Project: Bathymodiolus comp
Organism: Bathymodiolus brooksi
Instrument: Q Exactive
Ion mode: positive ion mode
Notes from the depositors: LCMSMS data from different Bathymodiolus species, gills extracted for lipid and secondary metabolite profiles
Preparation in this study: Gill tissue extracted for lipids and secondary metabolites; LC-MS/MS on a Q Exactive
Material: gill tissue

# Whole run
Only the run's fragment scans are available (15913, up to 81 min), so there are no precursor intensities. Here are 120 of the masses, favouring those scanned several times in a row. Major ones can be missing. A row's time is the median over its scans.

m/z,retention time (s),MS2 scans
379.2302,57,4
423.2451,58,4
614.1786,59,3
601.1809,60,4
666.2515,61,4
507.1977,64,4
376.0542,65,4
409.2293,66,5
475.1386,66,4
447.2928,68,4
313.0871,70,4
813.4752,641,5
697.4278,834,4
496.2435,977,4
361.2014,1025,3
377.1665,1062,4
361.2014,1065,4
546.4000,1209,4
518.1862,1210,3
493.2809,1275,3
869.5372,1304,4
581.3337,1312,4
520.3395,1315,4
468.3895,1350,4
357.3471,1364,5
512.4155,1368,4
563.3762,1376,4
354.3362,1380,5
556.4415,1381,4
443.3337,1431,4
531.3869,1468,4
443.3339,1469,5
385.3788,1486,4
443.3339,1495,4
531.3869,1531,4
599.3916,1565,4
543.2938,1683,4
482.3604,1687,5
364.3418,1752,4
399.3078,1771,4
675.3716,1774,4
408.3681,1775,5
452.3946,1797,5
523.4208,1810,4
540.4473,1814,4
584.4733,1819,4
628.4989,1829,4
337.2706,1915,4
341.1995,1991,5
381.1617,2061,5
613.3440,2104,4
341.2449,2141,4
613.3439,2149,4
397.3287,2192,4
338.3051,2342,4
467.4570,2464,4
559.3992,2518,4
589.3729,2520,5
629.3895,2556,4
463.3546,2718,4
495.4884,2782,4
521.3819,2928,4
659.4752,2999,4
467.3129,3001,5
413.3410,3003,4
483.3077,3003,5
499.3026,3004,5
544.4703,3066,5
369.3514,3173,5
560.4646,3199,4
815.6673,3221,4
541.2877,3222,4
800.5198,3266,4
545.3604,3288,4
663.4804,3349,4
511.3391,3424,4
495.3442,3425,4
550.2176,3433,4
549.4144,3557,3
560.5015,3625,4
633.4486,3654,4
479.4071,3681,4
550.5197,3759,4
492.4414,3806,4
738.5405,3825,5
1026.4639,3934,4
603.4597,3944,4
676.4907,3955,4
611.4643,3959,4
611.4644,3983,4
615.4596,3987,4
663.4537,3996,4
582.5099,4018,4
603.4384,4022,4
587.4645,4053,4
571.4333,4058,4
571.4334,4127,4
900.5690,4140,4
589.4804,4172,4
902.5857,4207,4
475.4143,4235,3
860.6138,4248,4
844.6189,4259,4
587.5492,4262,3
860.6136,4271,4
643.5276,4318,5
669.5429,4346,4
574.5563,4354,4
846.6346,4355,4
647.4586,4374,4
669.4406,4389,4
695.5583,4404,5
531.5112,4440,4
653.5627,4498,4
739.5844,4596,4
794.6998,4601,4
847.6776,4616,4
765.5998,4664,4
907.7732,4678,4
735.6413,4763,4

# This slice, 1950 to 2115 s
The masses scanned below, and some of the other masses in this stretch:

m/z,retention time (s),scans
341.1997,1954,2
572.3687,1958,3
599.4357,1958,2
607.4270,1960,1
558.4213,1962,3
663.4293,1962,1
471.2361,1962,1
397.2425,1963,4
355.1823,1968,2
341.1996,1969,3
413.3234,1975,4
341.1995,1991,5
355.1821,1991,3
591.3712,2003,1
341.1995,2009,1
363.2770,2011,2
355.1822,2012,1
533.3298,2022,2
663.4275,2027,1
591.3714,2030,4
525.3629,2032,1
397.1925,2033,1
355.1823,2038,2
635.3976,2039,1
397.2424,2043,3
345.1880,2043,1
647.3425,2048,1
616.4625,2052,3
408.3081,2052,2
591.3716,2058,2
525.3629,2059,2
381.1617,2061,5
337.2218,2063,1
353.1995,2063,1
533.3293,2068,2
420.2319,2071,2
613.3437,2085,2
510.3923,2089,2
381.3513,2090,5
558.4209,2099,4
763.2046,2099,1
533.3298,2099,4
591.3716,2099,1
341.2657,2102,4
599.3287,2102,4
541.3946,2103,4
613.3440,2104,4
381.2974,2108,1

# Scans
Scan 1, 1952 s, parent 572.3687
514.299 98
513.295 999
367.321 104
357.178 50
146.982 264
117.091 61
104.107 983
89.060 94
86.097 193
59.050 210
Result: Ion formula C28H56NNaO7P+; adduct and structure open. Class: Glycerophospholipids.
Assigned peaks: 367.321: C23H43O3+; 146.982: C2H5NaO4P+; 117.091: C6H13O2+; 104.107: C5H14NO+; 86.097: C5H12N+; 59.050: C3H7O+

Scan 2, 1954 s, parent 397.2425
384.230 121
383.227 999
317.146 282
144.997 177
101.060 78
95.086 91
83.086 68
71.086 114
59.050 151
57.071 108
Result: Small ions: 101.060 C5H9O2+, 95.086 C7H11+, 83.086 C6H11+, 71.086 C5H11+.

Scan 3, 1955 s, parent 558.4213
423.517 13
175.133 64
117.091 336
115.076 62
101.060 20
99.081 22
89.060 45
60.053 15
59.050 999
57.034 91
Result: [M+NH4]+ of C27H56O10; best candidate, uncertain: PPG (9), CC(O)COC(C)COC(C)COC(C)COC(C)COC(C)COC(C)COC(C)COC(C)CO. Class: Organooxygen compounds.
Candidates for C27H56O10 [M+NH4]+, with the chance of each: 59% PPG (9), CC(O)COC(C)COC(C)COC(C)COC(C)COC(C)COC(C)COC(C)COC(C)CO; 41% something else
Assigned peaks: 175.133: C9H19O3+; 117.091: C6H13O2+; 115.076: C6H11O2+; 89.060: C4H9O2+; 59.050: C3H7O+; 57.034: C3H5O+

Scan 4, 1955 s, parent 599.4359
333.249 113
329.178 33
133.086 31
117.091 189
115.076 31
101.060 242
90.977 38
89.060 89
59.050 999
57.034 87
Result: Tentatively CC(O)COC(C)COC(C)COC(C)COC(C)COCC(C)OCC(C)OCC(C)OCC(C)OCC(C)O or a related isomer (C30H62O11, [M+H]+). Class: Organooxygen compounds.
Assigned peaks: 117.091: C6H13O2+; 101.060: C5H9O2+; 89.060: C4H9O2+; 59.050: C3H7O+; 57.034: C3H5O+

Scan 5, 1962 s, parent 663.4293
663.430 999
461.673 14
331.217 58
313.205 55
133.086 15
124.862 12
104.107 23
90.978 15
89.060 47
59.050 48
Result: Small ions: 133.086 C6H13O3+, 104.107 C5H14NO+, 89.060 C4H9O2+.

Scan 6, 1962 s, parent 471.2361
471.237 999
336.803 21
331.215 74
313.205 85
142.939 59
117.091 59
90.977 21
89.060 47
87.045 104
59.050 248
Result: Small ions: 117.091 C6H13O2+, 89.060 C4H9O2+, 87.045 C4H7O2+.

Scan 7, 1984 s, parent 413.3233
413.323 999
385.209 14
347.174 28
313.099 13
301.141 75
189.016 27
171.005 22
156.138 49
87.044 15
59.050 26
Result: Small ions: 156.138 C9H18NO+, 87.044 C4H7O2+.

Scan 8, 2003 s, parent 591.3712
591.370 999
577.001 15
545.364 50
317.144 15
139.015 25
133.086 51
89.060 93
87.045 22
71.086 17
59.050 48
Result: Small ions: 89.060 C4H9O2+, 87.045 C4H7O2+, 71.086 C5H11+, 59.050 C3H7O+.

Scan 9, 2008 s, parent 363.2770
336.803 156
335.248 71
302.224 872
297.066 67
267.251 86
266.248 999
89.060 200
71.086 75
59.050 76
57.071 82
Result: Small ions: 89.060 C4H9O2+, 71.086 C5H11+.

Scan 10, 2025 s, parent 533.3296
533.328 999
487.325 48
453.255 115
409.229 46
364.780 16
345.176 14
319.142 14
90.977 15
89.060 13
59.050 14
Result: Precursor loses CH2O2 to 487.325. Small ions: 89.060 C4H9O2+, 59.050 C3H7O+.

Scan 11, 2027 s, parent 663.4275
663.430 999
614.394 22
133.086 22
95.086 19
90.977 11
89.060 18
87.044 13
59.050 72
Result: Small ions: 95.086 C7H11+, 89.060 C4H9O2+, 87.044 C4H7O2+.

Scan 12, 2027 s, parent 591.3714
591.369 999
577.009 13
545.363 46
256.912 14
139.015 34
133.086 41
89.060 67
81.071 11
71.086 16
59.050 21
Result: Small ions: 89.060 C4H9O2+, 81.071 C6H9+, 71.086 C5H11+, 59.050 C3H7O+.

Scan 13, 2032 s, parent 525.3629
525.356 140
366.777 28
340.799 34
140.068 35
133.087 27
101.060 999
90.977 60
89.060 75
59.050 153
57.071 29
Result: Ion C26H53O10+, likely [M+H]+ of C26H52O10; structure open.
Candidates for C26H52O10 [M+H]+, with the chance of each: 7% CC(=O)OCC(C)OCC(C)OCC(C)OCC(C)OCC(C)OCC(C)OCC(C)OCC(C)O (in silico); 5% CC(=O)OC(C)COC(C)COC(C)COC(C)COC(C)COC(C)COC(C)COC(C)CO (in silico); 4% CC(=O)OCCCOCCCOCCCOCCCOCCCOCCCOCCCOCCCO; 84% something else
Assigned peaks: 101.060: C5H9O2+; 89.060: C4H9O2+; 59.050: C3H7O+

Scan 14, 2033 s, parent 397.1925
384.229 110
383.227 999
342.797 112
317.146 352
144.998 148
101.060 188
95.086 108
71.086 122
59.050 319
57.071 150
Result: Small ions: 101.060 C5H9O2+, 95.086 C7H11+, 71.086 C5H11+.

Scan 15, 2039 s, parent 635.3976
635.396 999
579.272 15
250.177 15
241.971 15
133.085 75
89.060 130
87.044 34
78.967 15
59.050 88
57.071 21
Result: Small ions: 89.060 C4H9O2+, 87.044 C4H7O2+, 59.050 C3H7O+, 57.071 C4H9+.

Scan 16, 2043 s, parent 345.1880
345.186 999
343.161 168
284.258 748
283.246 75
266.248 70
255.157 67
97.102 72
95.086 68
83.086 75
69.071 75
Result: Small ions: 97.102 C7H13+, 95.086 C7H11+, 83.086 C6H11+, 69.071 C5H9+.

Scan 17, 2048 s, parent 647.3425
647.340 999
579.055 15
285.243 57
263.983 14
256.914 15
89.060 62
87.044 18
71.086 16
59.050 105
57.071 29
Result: Small ions: 89.060 C4H9O2+, 87.044 C4H7O2+.

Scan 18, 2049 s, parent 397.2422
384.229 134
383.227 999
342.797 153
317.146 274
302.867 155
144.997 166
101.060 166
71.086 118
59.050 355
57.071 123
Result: Small ions: 101.060 C5H9O2+, 71.086 C5H11+.

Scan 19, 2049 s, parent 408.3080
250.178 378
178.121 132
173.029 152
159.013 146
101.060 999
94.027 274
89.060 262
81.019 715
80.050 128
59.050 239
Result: Small ions: 101.060 C5H9O2+, 89.060 C4H9O2+, 80.050 C5H6N+.

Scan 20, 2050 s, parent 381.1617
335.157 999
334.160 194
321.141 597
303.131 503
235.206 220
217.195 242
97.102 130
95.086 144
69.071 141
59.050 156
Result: Precursor loses CH2O2 to 335.157, C2H4O2 to 321.141. Small ions: 97.102 C7H13+, 95.086 C7H11+. Ranked ion formulas (unconfirmed): C13H25N4O9+ 0.15; C22H22FN2O3+ 0.11.

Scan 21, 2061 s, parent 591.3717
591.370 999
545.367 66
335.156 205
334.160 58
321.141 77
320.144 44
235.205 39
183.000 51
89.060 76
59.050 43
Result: Precursor loses CH2O2 to 545.367. Small ions: 89.060 C4H9O2+, 59.050 C3H7O+.

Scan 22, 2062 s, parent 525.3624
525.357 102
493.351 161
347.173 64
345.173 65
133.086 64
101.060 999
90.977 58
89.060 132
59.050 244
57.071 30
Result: Ion C26H53O10+, likely [M+H]+ of C26H52O10; structure open.
Candidates for C26H52O10 [M+H]+, with the chance of each: 7% CC(=O)OCC(C)OCC(C)OCC(C)OCC(C)OCC(C)OCC(C)OCC(C)OCC(C)O (in silico); 5% CC(=O)OC(C)COC(C)COC(C)COC(C)COC(C)COC(C)COC(C)COC(C)CO (in silico); 4% CC(=O)OCCCOCCCOCCCOCCCOCCCOCCCOCCCOCCCO; 84% something else
Assigned peaks: 133.086: C6H13O3+; 101.060: C5H9O2+; 89.060: C4H9O2+; 59.050: C3H7O+

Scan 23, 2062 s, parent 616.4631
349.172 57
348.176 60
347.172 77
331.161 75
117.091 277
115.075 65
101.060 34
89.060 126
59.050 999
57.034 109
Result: [M+NH4]+ of C30H62O11; best candidate, uncertain: PPG (10), CC(O)COC(C)COC(C)COC(C)COC(C)COC(C)COC(C)COC(C)COC(C)COC(C)CO. Class: Organooxygen compounds.
Candidates for C30H62O11 [M+NH4]+, with the chance of each: 64% PPG (10), CC(O)COC(C)COC(C)COC(C)COC(C)COC(C)COC(C)COC(C)COC(C)COC(C)CO; 3% CC(O)COC(C)COC(C)COC(C)COC(C)COCC(C)OCC(C)OCC(C)OCC(C)OCC(C)O; 33% something else
Assigned peaks: 331.161: C12H27O10+; 117.091: C6H13O2+; 115.075: C6H11O2+; 89.060: C4H9O2+; 59.050: C3H7O+; 57.034: C3H5O+

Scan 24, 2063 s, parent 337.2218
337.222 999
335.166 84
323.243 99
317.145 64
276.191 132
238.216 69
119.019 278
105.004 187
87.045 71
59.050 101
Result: Ion formula probably C16H33O7+. This spectrum alone may not be enough to confirm it.

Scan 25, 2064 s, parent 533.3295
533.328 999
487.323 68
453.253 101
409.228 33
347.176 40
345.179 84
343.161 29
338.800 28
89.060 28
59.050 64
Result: Small ions: 89.060 C4H9O2+.

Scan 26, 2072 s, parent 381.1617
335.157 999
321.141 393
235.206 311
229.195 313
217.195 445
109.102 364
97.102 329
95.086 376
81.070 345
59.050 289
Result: Precursor loses CH2O2 to 335.157, C2H4O2 to 321.141. Small ions: 109.102 C8H13+, 97.102 C7H13+, 95.086 C7H11+, 81.070 C6H9+.

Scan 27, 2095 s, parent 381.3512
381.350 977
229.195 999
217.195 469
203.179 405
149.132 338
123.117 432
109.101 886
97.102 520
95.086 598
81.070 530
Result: Small ions: 123.117 C9H15+, 109.101 C8H13+, 97.102 C7H13+, 95.086 C7H11+, 81.070 C6H9+.

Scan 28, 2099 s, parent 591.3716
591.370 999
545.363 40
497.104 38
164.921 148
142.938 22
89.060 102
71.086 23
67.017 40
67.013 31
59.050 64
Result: Small ions: 89.060 C4H9O2+, 71.086 C5H11+, 59.050 C3H7O+.

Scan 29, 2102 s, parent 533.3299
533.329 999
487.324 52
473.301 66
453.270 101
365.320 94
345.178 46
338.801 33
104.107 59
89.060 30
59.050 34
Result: Small ions: 104.107 C5H14NO+, 89.060 C4H9O2+, 59.050 C3H7O+.

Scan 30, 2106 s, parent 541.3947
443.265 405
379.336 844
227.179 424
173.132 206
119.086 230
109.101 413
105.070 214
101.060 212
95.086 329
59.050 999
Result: [M+H]+ of C27H56O10; best candidate, uncertain: PPG (9), CC(O)COC(C)COC(C)COC(C)COC(C)COC(C)COC(C)COC(C)COC(C)CO. Class: Organooxygen compounds. A better scan would help confirm this.
Candidates for C27H56O10 [M+H]+, with the chance of each: 68% PPG (9), CC(O)COC(C)COC(C)COC(C)COC(C)COC(C)COC(C)COC(C)COC(C)CO; 32% something else
Assigned peaks: 227.179: C17H23+; 173.132: C13H17+; 119.086: C9H11+; 109.101: C8H13+; 105.070: C8H9+; 101.060: C5H9O2+; 95.086: C7H11+; 59.050: C3H7O+

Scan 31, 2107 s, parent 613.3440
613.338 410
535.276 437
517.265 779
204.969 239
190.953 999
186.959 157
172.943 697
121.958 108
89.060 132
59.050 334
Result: Small ions: 89.060 C4H9O2+.

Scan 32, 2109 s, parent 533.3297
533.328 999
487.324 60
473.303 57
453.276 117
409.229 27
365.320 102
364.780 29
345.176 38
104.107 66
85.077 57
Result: Small ions: 104.107 C5H14NO+, 85.077 C4H9N2+.

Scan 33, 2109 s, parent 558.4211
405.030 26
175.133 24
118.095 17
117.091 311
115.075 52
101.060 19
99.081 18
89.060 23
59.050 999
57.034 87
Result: [M+NH4]+ of C27H56O10; best candidate, uncertain: PPG (9), CC(O)COC(C)COC(C)COC(C)COC(C)COC(C)COC(C)COC(C)COC(C)CO. Class: Organooxygen compounds.
Candidates for C27H56O10 [M+NH4]+, with the chance of each: 59% PPG (9), CC(O)COC(C)COC(C)COC(C)COC(C)COC(C)COC(C)COC(C)COC(C)CO; 41% something else
Assigned peaks: 117.091: C6H13O2+; 115.075: C6H11O2+; 59.050: C3H7O+; 57.034: C3H5O+

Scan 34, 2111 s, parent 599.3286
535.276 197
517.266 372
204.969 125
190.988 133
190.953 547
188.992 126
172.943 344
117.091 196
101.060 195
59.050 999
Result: Small ions: 117.091 C6H13O2+, 101.060 C5H9O2+.

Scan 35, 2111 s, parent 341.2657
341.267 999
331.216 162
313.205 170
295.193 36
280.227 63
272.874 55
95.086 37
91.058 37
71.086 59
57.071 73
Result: Small ions: 95.086 C7H11+, 71.086 C5H11+.

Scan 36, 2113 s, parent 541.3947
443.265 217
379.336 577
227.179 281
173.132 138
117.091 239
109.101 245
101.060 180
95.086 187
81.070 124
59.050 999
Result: [M+H]+ of C27H56O10; best candidate, uncertain: PPG (9), CC(O)COC(C)COC(C)COC(C)COC(C)COC(C)COC(C)COC(C)COC(C)CO. Class: Organooxygen compounds. A better scan would help confirm this.
Candidates for C27H56O10 [M+H]+, with the chance of each: 68% PPG (9), CC(O)COC(C)COC(C)COC(C)COC(C)COC(C)COC(C)COC(C)COC(C)CO; 32% something else
Assigned peaks: 227.179: C17H23+; 173.132: C13H17+; 117.091: C6H13O2+; 109.101: C8H13+; 101.060: C5H9O2+; 95.086: C7H11+; 81.070: C6H9+; 59.050: C3H7O+

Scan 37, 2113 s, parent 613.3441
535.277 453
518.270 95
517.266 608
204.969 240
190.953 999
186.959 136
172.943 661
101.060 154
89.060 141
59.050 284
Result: Small ions: 101.060 C5H9O2+, 89.060 C4H9O2+.

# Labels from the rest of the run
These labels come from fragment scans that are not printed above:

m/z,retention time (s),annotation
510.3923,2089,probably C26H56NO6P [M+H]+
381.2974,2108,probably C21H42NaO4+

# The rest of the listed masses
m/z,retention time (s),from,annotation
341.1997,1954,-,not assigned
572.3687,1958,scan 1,C28H56NNaO7P+
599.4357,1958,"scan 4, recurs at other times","tentatively CC(O)COC(C)COC(C)COC(C)COC(C)COCC(C)OCC(C)OCC(C)OCC(C)OCC(C)O or an isomer, C30H62O11 [M+H]+, usually a lab contaminant (perhaps background, or a peak's tail)"
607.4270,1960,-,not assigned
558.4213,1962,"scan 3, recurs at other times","tentatively PPG (9), C27H56O10 [M+NH4]+, usually a lab contaminant (perhaps background, or a peak's tail)"
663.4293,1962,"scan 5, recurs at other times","not assigned (perhaps background, or a peak's tail)"
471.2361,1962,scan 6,not assigned
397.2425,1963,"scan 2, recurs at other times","not assigned (perhaps background, or a peak's tail)"
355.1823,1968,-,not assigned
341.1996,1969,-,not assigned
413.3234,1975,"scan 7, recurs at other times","not assigned (perhaps background, or a peak's tail)"
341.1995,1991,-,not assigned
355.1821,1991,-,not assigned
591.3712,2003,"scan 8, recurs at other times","not assigned (perhaps background, or a peak's tail)"
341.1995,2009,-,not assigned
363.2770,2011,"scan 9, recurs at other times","not assigned (perhaps background, or a peak's tail)"
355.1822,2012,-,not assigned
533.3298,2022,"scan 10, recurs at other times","not assigned (perhaps background, or a peak's tail)"
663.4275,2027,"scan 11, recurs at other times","not assigned (perhaps background, or a peak's tail)"
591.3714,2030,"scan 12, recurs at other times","not assigned (perhaps background, or a peak's tail)"
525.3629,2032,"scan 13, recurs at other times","probably C26H52O10 [M+H]+ (perhaps background, or a peak's tail)"
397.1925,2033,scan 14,not assigned
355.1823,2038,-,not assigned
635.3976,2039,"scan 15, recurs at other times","not assigned (perhaps background, or a peak's tail)"
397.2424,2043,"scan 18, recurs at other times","not assigned (perhaps background, or a peak's tail)"
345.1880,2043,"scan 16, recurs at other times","not assigned (perhaps background, or a peak's tail)"
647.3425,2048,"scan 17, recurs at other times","not assigned (perhaps background, or a peak's tail)"
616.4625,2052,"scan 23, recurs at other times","tentatively PPG (10), C30H62O11 [M+NH4]+, usually a lab contaminant (perhaps background, or a peak's tail)"
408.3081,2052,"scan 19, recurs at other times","not assigned (perhaps background, or a peak's tail)"
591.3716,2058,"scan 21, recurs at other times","not assigned (perhaps background, or a peak's tail)"
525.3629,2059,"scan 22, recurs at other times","probably C26H52O10 [M+H]+ (perhaps background, or a peak's tail)"
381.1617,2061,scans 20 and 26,not assigned
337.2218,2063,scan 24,tentatively C16H33O7+
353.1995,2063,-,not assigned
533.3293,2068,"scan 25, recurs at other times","not assigned (perhaps background, or a peak's tail)"
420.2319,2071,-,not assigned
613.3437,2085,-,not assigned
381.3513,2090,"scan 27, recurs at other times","not assigned (perhaps background, or a peak's tail)"
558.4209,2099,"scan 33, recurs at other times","tentatively PPG (9), C27H56O10 [M+NH4]+, usually a lab contaminant (perhaps background, or a peak's tail)"
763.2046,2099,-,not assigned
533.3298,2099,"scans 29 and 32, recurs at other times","not assigned (perhaps background, or a peak's tail)"
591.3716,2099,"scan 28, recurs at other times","not assigned (perhaps background, or a peak's tail)"
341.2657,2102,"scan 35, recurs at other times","not assigned (perhaps background, or a peak's tail)"
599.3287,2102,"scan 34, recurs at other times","not assigned (perhaps background, or a peak's tail)"
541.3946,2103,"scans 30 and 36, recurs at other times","tentatively PPG (9), C27H56O10 [M+H]+, usually a lab contaminant (perhaps background, or a peak's tail)"
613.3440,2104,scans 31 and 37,not assigned